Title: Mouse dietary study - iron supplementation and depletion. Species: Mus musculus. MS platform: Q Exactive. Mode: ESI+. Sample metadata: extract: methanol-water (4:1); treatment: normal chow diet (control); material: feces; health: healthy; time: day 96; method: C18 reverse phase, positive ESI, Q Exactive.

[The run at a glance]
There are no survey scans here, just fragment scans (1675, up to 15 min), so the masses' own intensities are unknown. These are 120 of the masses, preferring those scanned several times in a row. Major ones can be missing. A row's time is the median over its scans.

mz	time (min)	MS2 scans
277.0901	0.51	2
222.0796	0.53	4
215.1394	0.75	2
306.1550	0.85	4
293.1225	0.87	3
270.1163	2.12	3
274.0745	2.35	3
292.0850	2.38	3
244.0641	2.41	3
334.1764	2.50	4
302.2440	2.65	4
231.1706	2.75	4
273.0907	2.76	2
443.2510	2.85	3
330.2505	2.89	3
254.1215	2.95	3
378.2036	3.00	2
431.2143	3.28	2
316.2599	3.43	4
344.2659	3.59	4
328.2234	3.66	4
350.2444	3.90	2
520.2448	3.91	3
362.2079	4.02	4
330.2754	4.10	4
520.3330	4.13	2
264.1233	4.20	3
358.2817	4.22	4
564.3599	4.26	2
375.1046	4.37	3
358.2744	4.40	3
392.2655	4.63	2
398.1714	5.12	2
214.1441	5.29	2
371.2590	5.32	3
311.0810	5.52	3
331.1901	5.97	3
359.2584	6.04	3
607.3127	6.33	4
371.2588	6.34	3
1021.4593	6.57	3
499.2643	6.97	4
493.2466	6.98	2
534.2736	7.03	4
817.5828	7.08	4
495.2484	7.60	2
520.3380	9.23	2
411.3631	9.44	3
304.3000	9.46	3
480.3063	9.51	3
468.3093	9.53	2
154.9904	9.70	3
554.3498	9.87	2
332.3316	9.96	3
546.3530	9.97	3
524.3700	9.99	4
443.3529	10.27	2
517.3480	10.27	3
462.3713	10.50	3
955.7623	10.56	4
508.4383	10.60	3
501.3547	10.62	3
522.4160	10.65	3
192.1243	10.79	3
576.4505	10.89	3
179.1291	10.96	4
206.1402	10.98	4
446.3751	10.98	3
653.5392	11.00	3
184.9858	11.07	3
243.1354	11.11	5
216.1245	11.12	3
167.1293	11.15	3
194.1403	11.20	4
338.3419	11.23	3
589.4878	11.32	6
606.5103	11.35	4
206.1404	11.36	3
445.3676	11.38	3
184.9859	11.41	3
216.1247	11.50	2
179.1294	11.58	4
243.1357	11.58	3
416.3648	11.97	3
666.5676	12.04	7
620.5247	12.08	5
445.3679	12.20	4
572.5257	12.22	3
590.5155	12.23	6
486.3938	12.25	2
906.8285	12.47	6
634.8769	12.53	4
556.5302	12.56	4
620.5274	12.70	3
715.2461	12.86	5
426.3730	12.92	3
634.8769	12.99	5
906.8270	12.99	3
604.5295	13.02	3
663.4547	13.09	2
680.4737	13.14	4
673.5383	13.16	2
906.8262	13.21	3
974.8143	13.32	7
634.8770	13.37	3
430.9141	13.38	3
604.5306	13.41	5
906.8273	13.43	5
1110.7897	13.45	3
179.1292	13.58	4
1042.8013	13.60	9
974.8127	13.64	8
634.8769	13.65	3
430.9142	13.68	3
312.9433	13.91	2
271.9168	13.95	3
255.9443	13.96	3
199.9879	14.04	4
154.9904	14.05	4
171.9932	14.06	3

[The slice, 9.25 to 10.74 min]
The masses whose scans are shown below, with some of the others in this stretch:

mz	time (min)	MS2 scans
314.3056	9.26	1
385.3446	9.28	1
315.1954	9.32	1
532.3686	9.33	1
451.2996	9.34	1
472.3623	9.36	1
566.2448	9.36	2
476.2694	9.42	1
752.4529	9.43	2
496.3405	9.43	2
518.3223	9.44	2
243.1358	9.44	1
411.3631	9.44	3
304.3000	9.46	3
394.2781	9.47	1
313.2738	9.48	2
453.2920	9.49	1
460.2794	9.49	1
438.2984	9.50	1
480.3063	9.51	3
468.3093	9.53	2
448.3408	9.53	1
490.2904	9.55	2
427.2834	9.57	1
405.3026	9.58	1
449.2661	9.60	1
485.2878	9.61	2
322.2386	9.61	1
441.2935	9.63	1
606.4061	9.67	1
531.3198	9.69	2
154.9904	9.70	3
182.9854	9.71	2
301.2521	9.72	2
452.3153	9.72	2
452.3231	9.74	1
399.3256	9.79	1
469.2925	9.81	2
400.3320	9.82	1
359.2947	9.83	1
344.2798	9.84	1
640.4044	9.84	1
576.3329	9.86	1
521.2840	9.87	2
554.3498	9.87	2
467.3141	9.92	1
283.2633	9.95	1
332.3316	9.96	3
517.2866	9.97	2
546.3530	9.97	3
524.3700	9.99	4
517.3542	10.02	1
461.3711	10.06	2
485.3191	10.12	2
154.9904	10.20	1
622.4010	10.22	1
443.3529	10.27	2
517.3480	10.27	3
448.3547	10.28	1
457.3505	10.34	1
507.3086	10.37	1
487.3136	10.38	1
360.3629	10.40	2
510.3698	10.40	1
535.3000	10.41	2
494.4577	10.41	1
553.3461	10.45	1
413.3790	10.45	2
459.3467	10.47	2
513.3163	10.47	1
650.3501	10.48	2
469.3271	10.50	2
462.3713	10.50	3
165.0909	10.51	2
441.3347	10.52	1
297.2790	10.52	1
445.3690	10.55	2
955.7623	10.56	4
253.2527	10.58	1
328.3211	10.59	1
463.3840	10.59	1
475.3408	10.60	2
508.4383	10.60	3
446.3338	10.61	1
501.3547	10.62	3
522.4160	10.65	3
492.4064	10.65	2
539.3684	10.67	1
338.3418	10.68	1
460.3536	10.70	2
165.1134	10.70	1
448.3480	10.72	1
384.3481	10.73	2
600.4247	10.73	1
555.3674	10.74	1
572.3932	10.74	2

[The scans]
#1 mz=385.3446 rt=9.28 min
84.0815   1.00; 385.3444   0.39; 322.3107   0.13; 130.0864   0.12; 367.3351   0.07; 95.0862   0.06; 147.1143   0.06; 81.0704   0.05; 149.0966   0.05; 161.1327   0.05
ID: Likely formula C22H44N2O3 ([M+H]+, ion C22H45N2O3+). (p = 0.94).
Assigned peaks: m/z 385.3444 C22H45N2O3+ (precursor); m/z 322.3107 C21H40NO+ (CH5NO2 lost); m/z 161.1327 C12H17+; m/z 149.0966 C10H13O+; m/z 130.0864 C6H12NO2+; m/z 95.0862 C7H11+; m/z 84.0815 C5H10N+; m/z 81.0704 C6H9+
Structure candidates for C22H44N2O3 [M+H]+, most likely first: 2-amino-6-(hexadecanoylamino)hexanoic acid, CCCCCCCCCCCCCCCC(=O)NCCCCC(N)C(=O)O, p=0.18; Lys-C16:0, CCCCCCCCCCCCCCCC(=O)NC(CCCCN)C(=O)O, p=0.12; other, p=0.70

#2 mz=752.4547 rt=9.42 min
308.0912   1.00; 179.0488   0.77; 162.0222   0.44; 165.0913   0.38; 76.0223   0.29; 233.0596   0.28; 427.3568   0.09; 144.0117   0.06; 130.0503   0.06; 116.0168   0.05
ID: Likely formula C39H65N3O9S ([M+H]+, ion C39H66N3O9S+). (p = 0.85).
Assigned peaks: m/z 308.0912 C10H18N3O6S+; m/z 165.0913 C10H13O2+; m/z 162.0222 C5H8NO3S+; m/z 144.0117 C5H6NO2S+; m/z 130.0503 C5H8NO3+; m/z 116.0168 C4H6NOS+; m/z 76.0223 C2H6NS+

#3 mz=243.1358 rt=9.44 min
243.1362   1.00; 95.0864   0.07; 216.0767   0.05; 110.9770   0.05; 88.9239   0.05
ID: Ion formula probably C14H20NaO2+. This scan alone may not settle the call.

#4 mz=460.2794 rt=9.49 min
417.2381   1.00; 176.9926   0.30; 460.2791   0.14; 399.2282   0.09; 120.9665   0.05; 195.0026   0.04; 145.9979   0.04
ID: A weak lead: LPE O-16:1, C21H44NO6P, [M+Na]+. (p = 0.54).
Assigned peaks: m/z 460.2791 C21H44NNaO6P+ (precursor); m/z 417.2381 C19H39NaO6P+ (C2H5N lost); m/z 399.2282 C19H37NaO5P+ (C2H7NO lost); m/z 195.0026 C3H9NaO6P+; m/z 176.9926 C3H7NaO5P+; m/z 145.9979 C2H6NNaO3P+

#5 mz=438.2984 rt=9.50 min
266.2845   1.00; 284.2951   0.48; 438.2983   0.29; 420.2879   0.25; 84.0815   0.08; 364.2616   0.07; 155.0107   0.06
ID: Elutes with scan 4, and together they fit one molecule, C21H44NO6P, as [M+Na]+ there and [M+H]+ here. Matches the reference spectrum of LPE O-16:1: C21H44NO6P, ion [M+H]+. Double-bond position and branching are not determined.
Assigned peaks: m/z 438.2983 C21H45NO6P+ (precursor); m/z 420.2879 C21H43NO5P+ (H2O lost); m/z 364.2616 C18H39NO4P+ (C3H6O2 lost); m/z 284.2951 C18H38NO+; m/z 266.2845 C18H36N+; m/z 155.0107 C3H8O5P+; m/z 84.0815 C5H10N+

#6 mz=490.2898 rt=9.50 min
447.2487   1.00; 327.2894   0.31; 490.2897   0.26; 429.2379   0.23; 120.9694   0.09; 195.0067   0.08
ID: A weak lead: LPE 17:0, C22H46NO7P, [M+Na]+. (p = 0.97).
Assigned peaks: m/z 490.2897 C22H46NNaO7P+ (precursor); m/z 447.2487 C20H41NaO7P+ (C2H5N lost); m/z 429.2379 C20H39NaO6P+ (C2H7NO lost); m/z 327.2894 C20H39O3+; m/z 120.9694 C2H2O4P+

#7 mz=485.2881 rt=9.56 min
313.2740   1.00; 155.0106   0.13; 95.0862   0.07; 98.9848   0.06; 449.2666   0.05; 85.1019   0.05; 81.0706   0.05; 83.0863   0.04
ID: Tentative: LPG 16:0 (C22H45O9P, [M+H]+). The spectrum gives chain length, not branching or attachment site.
Assigned peaks: m/z 449.2666 C22H42O7P+ (2 H2O lost); m/z 313.2740 C19H37O3+; m/z 155.0106 C3H8O5P+

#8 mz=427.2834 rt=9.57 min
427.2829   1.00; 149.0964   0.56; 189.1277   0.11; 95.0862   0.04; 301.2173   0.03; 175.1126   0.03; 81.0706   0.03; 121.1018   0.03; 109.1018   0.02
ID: Likely formula C25H40O4 ([M+Na]+, ion C25H40NaO4+). (p = 0.74).
Assigned peaks: m/z 427.2829 C25H40NaO4+ (precursor); m/z 301.2173 C20H29O2+; m/z 189.1277 C13H17O+; m/z 175.1126 C12H15O+; m/z 149.0964 C10H13O+; m/z 121.1018 C9H13+; m/z 109.1018 C8H13+; m/z 95.0862 C7H11+; m/z 81.0706 C6H9+

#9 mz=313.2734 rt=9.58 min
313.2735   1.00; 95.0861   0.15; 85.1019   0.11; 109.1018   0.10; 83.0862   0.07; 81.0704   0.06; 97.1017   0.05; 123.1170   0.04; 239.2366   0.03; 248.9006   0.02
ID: Probably MG 16:0, C19H38O4, as [M+H-H2O]+. (p = 0.72).
Assigned peaks: m/z 313.2735 C19H37O3+ (precursor); m/z 123.1170 C9H15+; m/z 109.1018 C8H13+; m/z 97.1017 C7H13+; m/z 95.0861 C7H11+; m/z 85.1019 C6H13+; m/z 83.0862 C6H11+; m/z 81.0704 C6H9+

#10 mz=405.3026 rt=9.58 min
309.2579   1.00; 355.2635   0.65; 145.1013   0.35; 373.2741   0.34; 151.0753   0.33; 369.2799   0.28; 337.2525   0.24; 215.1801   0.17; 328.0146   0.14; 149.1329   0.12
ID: Appears at about the same time as scan 8, and together they fit one molecule, C25H40O4, as [M+Na]+ there and [M+H]+ here. [M+H]+ of C25H40O4; best candidate, uncertain: methyl (3alpha)-3-hydroxy-12-oxocholan-24-oate, COC(=O)CCC(C)C1CCC2C3CCC4CC(O)CCC4(C)C3CC(=O)C12C. (p = 0.52).
Assigned peaks: m/z 373.2741 C24H37O3+ (CH4O lost); m/z 369.2799 C25H37O2+ (2 H2O lost); m/z 355.2635 C24H35O2+; m/z 337.2525 C24H33O+; m/z 309.2579 C23H33+; m/z 215.1801 C16H23+; m/z 151.0753 C9H11O2+; m/z 149.1329 C11H17+; m/z 145.1013 C11H13+
Structure candidates for C25H40O4 [M+H]+, most likely first: methyl (3alpha)-3-hydroxy-12-oxocholan-24-oate, COC(=O)CCC(C)C1CCC2C3CCC4CC(O)CCC4(C)C3CC(=O)C12C, p=0.52; COC1CCC2(C)C(CCC3C2CC(=O)C2(C)C(C(C)CCC(=O)O)CCC32)C1, p=0.09; COC(=O)CCC(C)C1CCC2C3CCC4CCCCC4(C)C3C(O)C(=O)C12C, p=0.08; COC(=O)CCC(C)C1CCC2C3C(=O)CC4CC(O)CCC4(C)C3CCC12C, p=0.04; other, p=0.27

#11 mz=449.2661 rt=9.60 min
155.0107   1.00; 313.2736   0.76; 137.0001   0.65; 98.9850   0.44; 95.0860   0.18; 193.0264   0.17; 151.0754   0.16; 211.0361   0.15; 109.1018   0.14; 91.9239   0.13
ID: Comes out with scan 7, and the two masses fit one molecule, C22H45O9P, as [M+H]+ there and [M+H-2H2O]+ here. Going by this scan only: Tentative formulas, best first: C22H42O7P+, score 0.48. Small ions: 109.1018 C8H13+, 95.0860 C7H11+.

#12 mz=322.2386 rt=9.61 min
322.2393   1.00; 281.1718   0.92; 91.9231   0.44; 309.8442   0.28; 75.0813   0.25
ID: Ion formula probably C19H32NO3+. This scan alone may not settle the call.

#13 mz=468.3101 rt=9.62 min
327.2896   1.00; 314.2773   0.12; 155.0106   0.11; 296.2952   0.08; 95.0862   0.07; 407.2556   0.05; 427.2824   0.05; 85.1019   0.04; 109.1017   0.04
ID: Appears at about the same time as scan 6, and the two masses fit one molecule, C22H46NO7P, as [M+Na]+ there and [M+H]+ here. lysophosphatidylethanolamine; LPE 17:0; C22H46NO7P; [M+H]+. The spectrum gives chain length, not branching or attachment site.
Assigned peaks: m/z 427.2824 C20H44O7P+ (C2H3N lost); m/z 407.2556 C20H40O6P+ (C2H7NO lost); m/z 327.2896 C20H39O3+; m/z 296.2952 C19H38NO+; m/z 155.0106 C3H8O5P+; m/z 109.1017 C8H13+; m/z 95.0862 C7H11+; m/z 85.1019 C6H13+

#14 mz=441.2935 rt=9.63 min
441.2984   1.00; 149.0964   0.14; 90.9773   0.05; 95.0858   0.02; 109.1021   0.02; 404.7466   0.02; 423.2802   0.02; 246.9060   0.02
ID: Small ions: 149.0964 C10H13O+, 109.1021 C8H13+, 95.0858 C7H11+.

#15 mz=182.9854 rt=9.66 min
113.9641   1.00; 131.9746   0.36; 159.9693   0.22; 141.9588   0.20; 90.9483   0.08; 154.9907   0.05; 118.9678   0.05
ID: Likely inorganic or metal-containing ion. (p = 0.80)

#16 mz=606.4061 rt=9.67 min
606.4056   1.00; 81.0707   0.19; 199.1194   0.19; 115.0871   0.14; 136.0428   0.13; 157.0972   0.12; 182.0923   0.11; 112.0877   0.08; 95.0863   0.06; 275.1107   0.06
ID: Likely formula C32H55N5O4S ([M+H]+, ion C32H56N5O4S+). (p = 0.87).
Assigned peaks: m/z 606.4056 C32H56N5O4S+ (precursor); m/z 275.1107 C16H19O2S+; m/z 199.1194 C8H15N4O2+; m/z 182.0923 C8H12N3O2+; m/z 157.0972 C7H13N2O2+; m/z 136.0428 C4H10NO2S+; m/z 115.0871 C5H11N2O+; m/z 112.0877 C5H10N3+; m/z 95.0863 C7H11+; m/z 81.0707 C6H9+
Structure candidates for C32H55N5O4S [M+H]+, most likely first: COC(=O)C(CSCC=C(C)CCC=C(C)CCC=C(C)CCC=C(C)C)NC(=O)C(CCCN=C(N)N)NC(C)=O (in silico), p=0.16; other, p=0.84

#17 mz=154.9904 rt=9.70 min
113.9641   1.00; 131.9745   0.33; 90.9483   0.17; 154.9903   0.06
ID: Likely inorganic or metal-containing ion. (p = 0.80)

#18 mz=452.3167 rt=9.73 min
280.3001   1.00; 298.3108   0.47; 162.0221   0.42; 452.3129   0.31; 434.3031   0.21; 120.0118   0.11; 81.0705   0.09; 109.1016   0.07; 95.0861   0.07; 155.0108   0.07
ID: Small ions: 109.1016 C8H13+, 95.0861 C7H11+, 81.0705 C6H9+.

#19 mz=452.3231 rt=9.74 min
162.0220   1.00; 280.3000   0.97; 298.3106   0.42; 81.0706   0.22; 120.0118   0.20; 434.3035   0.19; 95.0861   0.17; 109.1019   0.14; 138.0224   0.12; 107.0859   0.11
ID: Small ions: 109.1019 C8H13+, 107.0859 C8H11+, 95.0861 C7H11+, 81.0706 C6H9+.

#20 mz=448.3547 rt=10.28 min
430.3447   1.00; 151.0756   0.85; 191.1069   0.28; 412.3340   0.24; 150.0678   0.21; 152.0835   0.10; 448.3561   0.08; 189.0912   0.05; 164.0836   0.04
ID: Tentative formulas, best first: C26H46N3O3+, score 0.85. The first would be C26H45N3O3 as [M+H]+. Under C26H46N3O3+: assigned product ions: 430.3447 C26H44N3O2+, 412.3340 C26H42N3O+, 191.1069 C12H15O2+, 189.0912 C12H13O2+, 151.0756 C9H11O2+. Mass differences fit H2O to 430.3447, 2 H2O to 412.3340.

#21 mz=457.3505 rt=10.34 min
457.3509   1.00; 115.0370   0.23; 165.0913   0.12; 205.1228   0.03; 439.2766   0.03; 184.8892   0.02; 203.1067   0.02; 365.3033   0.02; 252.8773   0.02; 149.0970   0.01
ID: Tentative formulas, best first: C24H50NaO6+, score 0.19. Small ions: 149.0970 C10H13O+.

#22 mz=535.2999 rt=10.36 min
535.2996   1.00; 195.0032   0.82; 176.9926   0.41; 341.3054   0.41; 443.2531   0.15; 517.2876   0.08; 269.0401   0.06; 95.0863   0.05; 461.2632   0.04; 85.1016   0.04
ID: [M+Na]+ of LPG 18:0, C24H49O9P. (p = 0.90).
Assigned peaks: m/z 535.2996 C24H49NaO9P+ (precursor); m/z 443.2531 C21H41NaO6P+ (C3H8O3 lost); m/z 341.3054 C21H41O3+; m/z 195.0032 C3H9NaO6P+; m/z 176.9926 C3H7NaO5P+; m/z 95.0863 C7H11+; m/z 85.1016 C6H13+

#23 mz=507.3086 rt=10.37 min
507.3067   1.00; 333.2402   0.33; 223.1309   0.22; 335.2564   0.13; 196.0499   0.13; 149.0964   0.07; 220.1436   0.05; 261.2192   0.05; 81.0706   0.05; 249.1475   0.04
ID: Ion formula probably C25H48O8P+. This ion alone may not settle the call.

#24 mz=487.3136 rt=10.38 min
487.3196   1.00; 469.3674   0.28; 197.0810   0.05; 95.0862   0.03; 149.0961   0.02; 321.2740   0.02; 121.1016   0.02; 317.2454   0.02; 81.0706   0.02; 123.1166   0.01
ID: Small ions: 121.1016 C9H13+, 95.0862 C7H11+, 81.0706 C6H9+.

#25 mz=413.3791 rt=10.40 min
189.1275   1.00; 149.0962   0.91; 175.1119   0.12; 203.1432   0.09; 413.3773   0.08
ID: Tentatively alpha-Tocopherol, Cc1c(C)c2c(c(C)c1O)CCC(C)(CCCC(C)CCCC(C)CCCC(C)C)O2 or a related isomer (C29H50O2, [M+H-H2O]+). (p = 0.62).
Assigned peaks: m/z 413.3773 C29H49O+ (precursor); m/z 203.1432 C14H19O+; m/z 189.1275 C13H17O+; m/z 175.1119 C12H15O+; m/z 149.0962 C10H13O+

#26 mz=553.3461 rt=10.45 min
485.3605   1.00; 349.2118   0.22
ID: Tentative formulas, best first: C27H50N2NaO8+, score 0.43.

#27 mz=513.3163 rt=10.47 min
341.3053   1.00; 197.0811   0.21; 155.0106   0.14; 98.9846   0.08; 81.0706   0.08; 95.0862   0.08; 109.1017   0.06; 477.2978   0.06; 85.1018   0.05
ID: Elutes with scan 22, and the two masses fit one molecule, C24H49O9P, as [M+Na]+ there and [M+H]+ here. A weak lead: LPG 18:0, C24H49O9P, [M+H]+. (p = 0.68).
Assigned peaks: m/z 477.2978 C24H46O7P+ (2 H2O lost); m/z 341.3053 C21H41O3+; m/z 197.0811 C10H13O4+; m/z 155.0106 C3H8O5P+; m/z 109.1017 C8H13+; m/z 98.9846 H4O4P+; m/z 95.0862 C7H11+; m/z 85.1018 C6H13+; m/z 81.0706 C6H9+

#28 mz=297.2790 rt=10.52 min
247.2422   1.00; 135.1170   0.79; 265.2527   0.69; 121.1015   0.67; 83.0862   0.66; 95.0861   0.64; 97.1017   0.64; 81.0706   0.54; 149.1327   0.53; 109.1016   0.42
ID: Likely formula C19H36O2 ([M+H]+, ion C19H37O2+). (p = 0.84).
Assigned peaks: m/z 265.2527 C18H33O+ (CH4O lost); m/z 247.2422 C18H31+; m/z 149.1327 C11H17+; m/z 135.1170 C10H15+; m/z 121.1015 C9H13+; m/z 109.1016 C8H13+; m/z 97.1017 C7H13+; m/z 95.0861 C7H11+; m/z 83.0862 C6H11+; m/z 81.0706 C6H9+

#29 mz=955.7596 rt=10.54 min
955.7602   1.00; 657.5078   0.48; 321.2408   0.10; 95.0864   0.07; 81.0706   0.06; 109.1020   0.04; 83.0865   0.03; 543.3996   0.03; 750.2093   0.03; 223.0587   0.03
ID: Ion formula probably C57H104NaO9+.
Assigned peaks: m/z 955.7602 C57H104NaO9+ (precursor); m/z 657.5078 C39H70NaO6+; m/z 321.2408 C18H34NaO3+; m/z 223.0587 C9H12NaO5+; m/z 109.1020 C8H13+; m/z 95.0864 C7H11+; m/z 83.0865 C6H11+; m/z 81.0706 C6H9+

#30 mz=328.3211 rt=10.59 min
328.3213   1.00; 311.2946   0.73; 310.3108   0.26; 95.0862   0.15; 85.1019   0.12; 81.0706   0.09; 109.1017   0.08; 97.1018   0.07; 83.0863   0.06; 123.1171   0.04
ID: [M+H]+ of C20H41NO2; probably NAE 18:0, CCCCCCCCCCCCCCCCCC(=O)NCCO or a near isomer. (p = 0.82).
Assigned peaks: m/z 328.3213 C20H42NO2+ (precursor); m/z 311.2946 C20H39O2+ (NH3 lost); m/z 310.3108 C20H40NO+ (H2O lost); m/z 123.1171 C9H15+; m/z 109.1017 C8H13+; m/z 97.1018 C7H13+; m/z 95.0862 C7H11+; m/z 85.1019 C6H13+; m/z 83.0863 C6H11+; m/z 81.0706 C6H9+

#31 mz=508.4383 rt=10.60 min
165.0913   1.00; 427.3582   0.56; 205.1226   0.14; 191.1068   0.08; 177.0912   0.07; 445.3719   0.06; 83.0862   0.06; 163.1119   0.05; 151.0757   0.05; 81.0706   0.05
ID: Likely formula C31H54O4 ([M+NH4]+, ion C31H58NO4+). (p = 0.85).
Assigned peaks: m/z 427.3582 C29H47O2+; m/z 205.1226 C13H17O2+; m/z 191.1068 C12H15O2+; m/z 177.0912 C11H13O2+; m/z 165.0913 C10H13O2+; m/z 163.1119 C11H15O+; m/z 151.0757 C9H11O2+; m/z 83.0862 C6H11+; m/z 81.0706 C6H9+

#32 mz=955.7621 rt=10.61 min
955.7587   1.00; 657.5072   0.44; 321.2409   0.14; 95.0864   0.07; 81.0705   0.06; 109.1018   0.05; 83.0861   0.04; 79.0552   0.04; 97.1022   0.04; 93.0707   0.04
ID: Ion formula probably C57H104NaO9+.
Assigned peaks: m/z 955.7587 C57H104NaO9+ (precursor); m/z 657.5072 C39H70NaO6+; m/z 321.2409 C18H34NaO3+; m/z 109.1018 C8H13+; m/z 97.1022 C7H13+; m/z 95.0864 C7H11+; m/z 93.0707 C7H9+; m/z 83.0861 C6H11+; m/z 81.0705 C6H9+; m/z 79.0552 C6H7+

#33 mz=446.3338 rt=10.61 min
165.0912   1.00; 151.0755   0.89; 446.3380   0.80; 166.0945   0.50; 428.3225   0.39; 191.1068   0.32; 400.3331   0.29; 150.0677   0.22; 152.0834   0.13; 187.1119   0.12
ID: Ion formula probably C28H45O4+. The selected precursor is its M+1 isotope peak. (p = 0.52)

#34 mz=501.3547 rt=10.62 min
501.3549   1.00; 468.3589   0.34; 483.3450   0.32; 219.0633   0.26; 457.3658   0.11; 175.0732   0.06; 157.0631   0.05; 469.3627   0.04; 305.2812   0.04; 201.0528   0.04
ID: Likely formula C29H50O5 ([M+Na]+, ion C29H50NaO5+). (p = 0.84).
Assigned peaks: m/z 501.3549 C29H50NaO5+ (precursor); m/z 483.3450 C29H48NaO4+ (H2O lost); m/z 457.3658 C28H50NaO3+ (CO2 lost); m/z 305.2812 C19H38NaO+; m/z 219.0633 C10H12NaO4+; m/z 201.0528 C10H10NaO3+; m/z 175.0732 C9H12NaO2+; m/z 157.0631 C9H10NaO+

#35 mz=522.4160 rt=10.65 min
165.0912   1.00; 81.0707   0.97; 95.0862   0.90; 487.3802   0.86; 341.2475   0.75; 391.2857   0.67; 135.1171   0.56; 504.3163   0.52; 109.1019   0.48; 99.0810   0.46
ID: Likely formula C31H52O5 ([M+NH4]+, ion C31H56NO5+). This scan alone may not settle the call. (p = 0.85).
Assigned peaks: m/z 487.3802 C31H51O4+ (H2O + NH3 lost); m/z 391.2857 C24H39O4+; m/z 165.0912 C10H13O2+; m/z 135.1171 C10H15+; m/z 109.1019 C8H13+; m/z 99.0810 C6H11O+; m/z 95.0862 C7H11+; m/z 81.0707 C6H9+

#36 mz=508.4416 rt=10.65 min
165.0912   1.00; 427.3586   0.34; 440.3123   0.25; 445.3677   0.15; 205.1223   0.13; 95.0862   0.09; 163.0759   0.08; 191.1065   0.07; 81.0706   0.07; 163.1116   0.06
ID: Small ions: 95.0862 C7H11+, 81.0706 C6H9+.

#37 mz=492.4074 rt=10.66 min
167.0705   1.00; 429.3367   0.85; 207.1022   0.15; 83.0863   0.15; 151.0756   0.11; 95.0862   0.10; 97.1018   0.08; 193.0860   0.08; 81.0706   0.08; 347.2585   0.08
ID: Ion formula probably C30H54NO4+. (p = 0.53).
Assigned peaks: m/z 429.3367 C28H45O3+; m/z 347.2585 C22H35O3+; m/z 207.1022 C12H15O3+; m/z 193.0860 C11H13O3+; m/z 167.0705 C9H11O3+; m/z 151.0756 C9H11O2+; m/z 97.1018 C7H13+; m/z 95.0862 C7H11+; m/z 83.0863 C6H11+; m/z 81.0706 C6H9+

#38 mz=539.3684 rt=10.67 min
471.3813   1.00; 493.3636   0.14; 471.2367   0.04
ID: Tentative formulas, best first: C29H51N2O7+, score 0.79. The first would be C29H50N2O7 as [M+H]+. Mass differences fit CH2O2 to 493.3636.

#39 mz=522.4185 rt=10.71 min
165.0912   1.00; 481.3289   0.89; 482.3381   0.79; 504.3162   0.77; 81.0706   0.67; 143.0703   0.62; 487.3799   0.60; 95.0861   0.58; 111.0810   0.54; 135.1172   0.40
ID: Small ions: 135.1172 C10H15+, 111.0810 C7H11O+, 95.0861 C7H11+, 81.0706 C6H9+.

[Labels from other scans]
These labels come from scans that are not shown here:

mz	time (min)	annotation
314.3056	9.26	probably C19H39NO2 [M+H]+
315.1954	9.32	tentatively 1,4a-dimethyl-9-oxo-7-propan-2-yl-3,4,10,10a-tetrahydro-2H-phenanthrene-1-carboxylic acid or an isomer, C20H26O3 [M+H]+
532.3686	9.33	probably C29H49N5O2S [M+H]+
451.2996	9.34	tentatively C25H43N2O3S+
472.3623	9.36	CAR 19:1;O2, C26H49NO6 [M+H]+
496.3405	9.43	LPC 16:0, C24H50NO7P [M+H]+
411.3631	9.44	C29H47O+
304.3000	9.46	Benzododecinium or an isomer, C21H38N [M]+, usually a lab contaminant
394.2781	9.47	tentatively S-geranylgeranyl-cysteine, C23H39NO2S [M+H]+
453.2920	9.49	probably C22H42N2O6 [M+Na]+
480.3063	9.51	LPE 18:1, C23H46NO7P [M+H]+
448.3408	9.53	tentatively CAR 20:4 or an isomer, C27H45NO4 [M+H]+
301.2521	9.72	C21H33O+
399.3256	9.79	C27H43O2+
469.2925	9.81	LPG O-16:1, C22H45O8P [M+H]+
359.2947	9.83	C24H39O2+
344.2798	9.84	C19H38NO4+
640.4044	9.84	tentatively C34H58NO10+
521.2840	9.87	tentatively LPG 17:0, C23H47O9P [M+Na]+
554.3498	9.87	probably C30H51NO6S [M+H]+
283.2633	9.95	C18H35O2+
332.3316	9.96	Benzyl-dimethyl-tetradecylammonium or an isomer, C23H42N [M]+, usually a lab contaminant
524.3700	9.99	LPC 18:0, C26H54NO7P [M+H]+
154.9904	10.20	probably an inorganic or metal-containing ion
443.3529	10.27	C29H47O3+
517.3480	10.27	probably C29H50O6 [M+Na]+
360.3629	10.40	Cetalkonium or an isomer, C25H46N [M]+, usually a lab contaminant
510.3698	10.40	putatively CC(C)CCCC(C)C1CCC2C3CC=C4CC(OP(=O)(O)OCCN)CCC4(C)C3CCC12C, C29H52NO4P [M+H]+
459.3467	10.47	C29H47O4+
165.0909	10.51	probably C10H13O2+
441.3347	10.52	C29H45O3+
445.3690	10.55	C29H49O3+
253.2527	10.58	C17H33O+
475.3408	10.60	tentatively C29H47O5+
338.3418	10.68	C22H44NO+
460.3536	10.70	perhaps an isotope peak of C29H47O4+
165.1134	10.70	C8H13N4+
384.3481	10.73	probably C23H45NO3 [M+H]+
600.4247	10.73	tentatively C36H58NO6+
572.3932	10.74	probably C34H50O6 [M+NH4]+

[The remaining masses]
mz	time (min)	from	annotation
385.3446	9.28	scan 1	probably C22H44N2O3 [M+H]+
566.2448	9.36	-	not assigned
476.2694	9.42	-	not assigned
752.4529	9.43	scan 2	probably C39H65N3O9S [M+H]+
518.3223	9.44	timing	probably [M+Na]+ of the molecule that gives 496.3405 (LPC 16:0)
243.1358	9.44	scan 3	tentatively C14H20NaO2+
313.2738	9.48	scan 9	likely MG 16:0, C19H38O4 [M+H-H2O]+
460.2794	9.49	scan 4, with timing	probably [M+Na]+ of the molecule that gives 438.2984 (putatively LPE O-16:1)
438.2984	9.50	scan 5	putatively LPE O-16:1, C21H44NO6P [M+H]+
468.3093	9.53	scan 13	LPE 17:0, C22H46NO7P [M+H]+
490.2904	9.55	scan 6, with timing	probably [M+Na]+ of the molecule that gives 468.3093 (LPE 17:0)
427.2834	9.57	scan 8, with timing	probably [M+Na]+ of the molecule that gives 405.3026 (C25H40O4)
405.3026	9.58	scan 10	tentatively methyl (3alpha)-3-hydroxy-12-oxocholan-24-oate, C25H40O4 [M+H]+
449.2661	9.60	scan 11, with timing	probably [M+2Na-H]+ of the molecule that gives 405.3026 (C25H40O4)
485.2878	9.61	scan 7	tentatively LPG 16:0 or an isomer, C22H45O9P [M+H]+
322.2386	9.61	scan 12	tentatively C19H32NO3+
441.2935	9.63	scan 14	not assigned
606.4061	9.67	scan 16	probably C32H55N5O4S [M+H]+
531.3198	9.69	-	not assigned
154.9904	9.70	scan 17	probably an inorganic or metal-containing ion
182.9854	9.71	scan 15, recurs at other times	probably an inorganic or metal-containing ion (perhaps background, or a peak's tail)
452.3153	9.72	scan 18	not assigned
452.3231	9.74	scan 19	not assigned
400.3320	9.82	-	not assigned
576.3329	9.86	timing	probably [M+Na]+ of the molecule that gives 554.3498 (C30H51NO6S)
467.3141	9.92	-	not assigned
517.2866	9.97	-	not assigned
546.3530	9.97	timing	probably [M+Na]+ of the molecule that gives 524.3700 (LPC 18:0)
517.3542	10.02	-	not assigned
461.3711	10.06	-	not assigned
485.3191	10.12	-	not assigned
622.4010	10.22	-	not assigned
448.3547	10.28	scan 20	not assigned
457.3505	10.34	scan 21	not assigned
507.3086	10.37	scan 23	tentatively C25H48O8P+
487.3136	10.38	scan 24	not assigned
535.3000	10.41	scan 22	LPG 18:0, C24H49O9P [M+Na]+
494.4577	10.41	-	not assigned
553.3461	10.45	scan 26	not assigned
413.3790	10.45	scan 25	tentatively alpha-Tocopherol or an isomer, C29H50O2 [M+H-H2O]+
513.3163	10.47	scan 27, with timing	probably [M+H]+ of the molecule that gives 535.3000 (LPG 18:0)
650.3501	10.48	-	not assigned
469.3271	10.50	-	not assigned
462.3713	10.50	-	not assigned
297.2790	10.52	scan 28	probably C19H36O2 [M+H]+
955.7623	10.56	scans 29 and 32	tentatively C57H104NaO9+
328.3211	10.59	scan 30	likely NAE 18:0 or an isomer, C20H41NO2 [M+H]+
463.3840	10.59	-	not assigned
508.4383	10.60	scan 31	probably C31H54O4 [M+NH4]+
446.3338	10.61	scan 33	perhaps an isotope peak of C28H45O4+
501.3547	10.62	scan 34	probably C29H50O5 [M+Na]+
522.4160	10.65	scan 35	probably C31H52O5 [M+NH4]+
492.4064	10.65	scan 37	tentatively C30H54NO4+
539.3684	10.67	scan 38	not assigned
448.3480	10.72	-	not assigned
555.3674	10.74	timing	probably [M+H]+ of the molecule that gives 572.3932 (C34H50O6)

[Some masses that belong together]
- At 9.43 min, 2 masses probably come from one molecule, LPC 16:0 (C24H50NO7P): 496.3405 [M+H]+ and 518.3223 [M+Na]+.
- At 9.50 min, 2 masses probably come from one molecule, putatively LPE O-16:1 (C21H44NO6P): 438.2984 [M+H]+ and 460.2794 [M+Na]+.
- At 9.53 min, 2 masses probably come from one molecule, LPE 17:0 (C22H46NO7P): 468.3093 [M+H]+ and 490.2904 [M+Na]+.
- At 9.58 min, 3 masses probably come from one molecule, tentatively methyl (3alpha)-3-hydroxy-12-oxocholan-24-oate (C25H40O4): 405.3026 [M+H]+, 427.2834 [M+Na]+ and 449.2661 [M+2Na-H]+.
- At 9.87 min, 2 masses probably come from one molecule, C30H51NO6S: 554.3498 [M+H]+ and 576.3329 [M+Na]+.
- At 9.99 min, 2 masses probably come from one molecule, LPC 18:0 (C26H54NO7P): 524.3700 [M+H]+ and 546.3530 [M+Na]+.
- At 10.41 min, 2 masses probably come from one molecule, LPG 18:0 (C24H49O9P): 535.3000 [M+Na]+ and 513.3163 [M+H]+.
- At 10.74 min, 2 masses probably come from one molecule, C34H50O6: 572.3932 [M+NH4]+ and 555.3674 [M+H]+.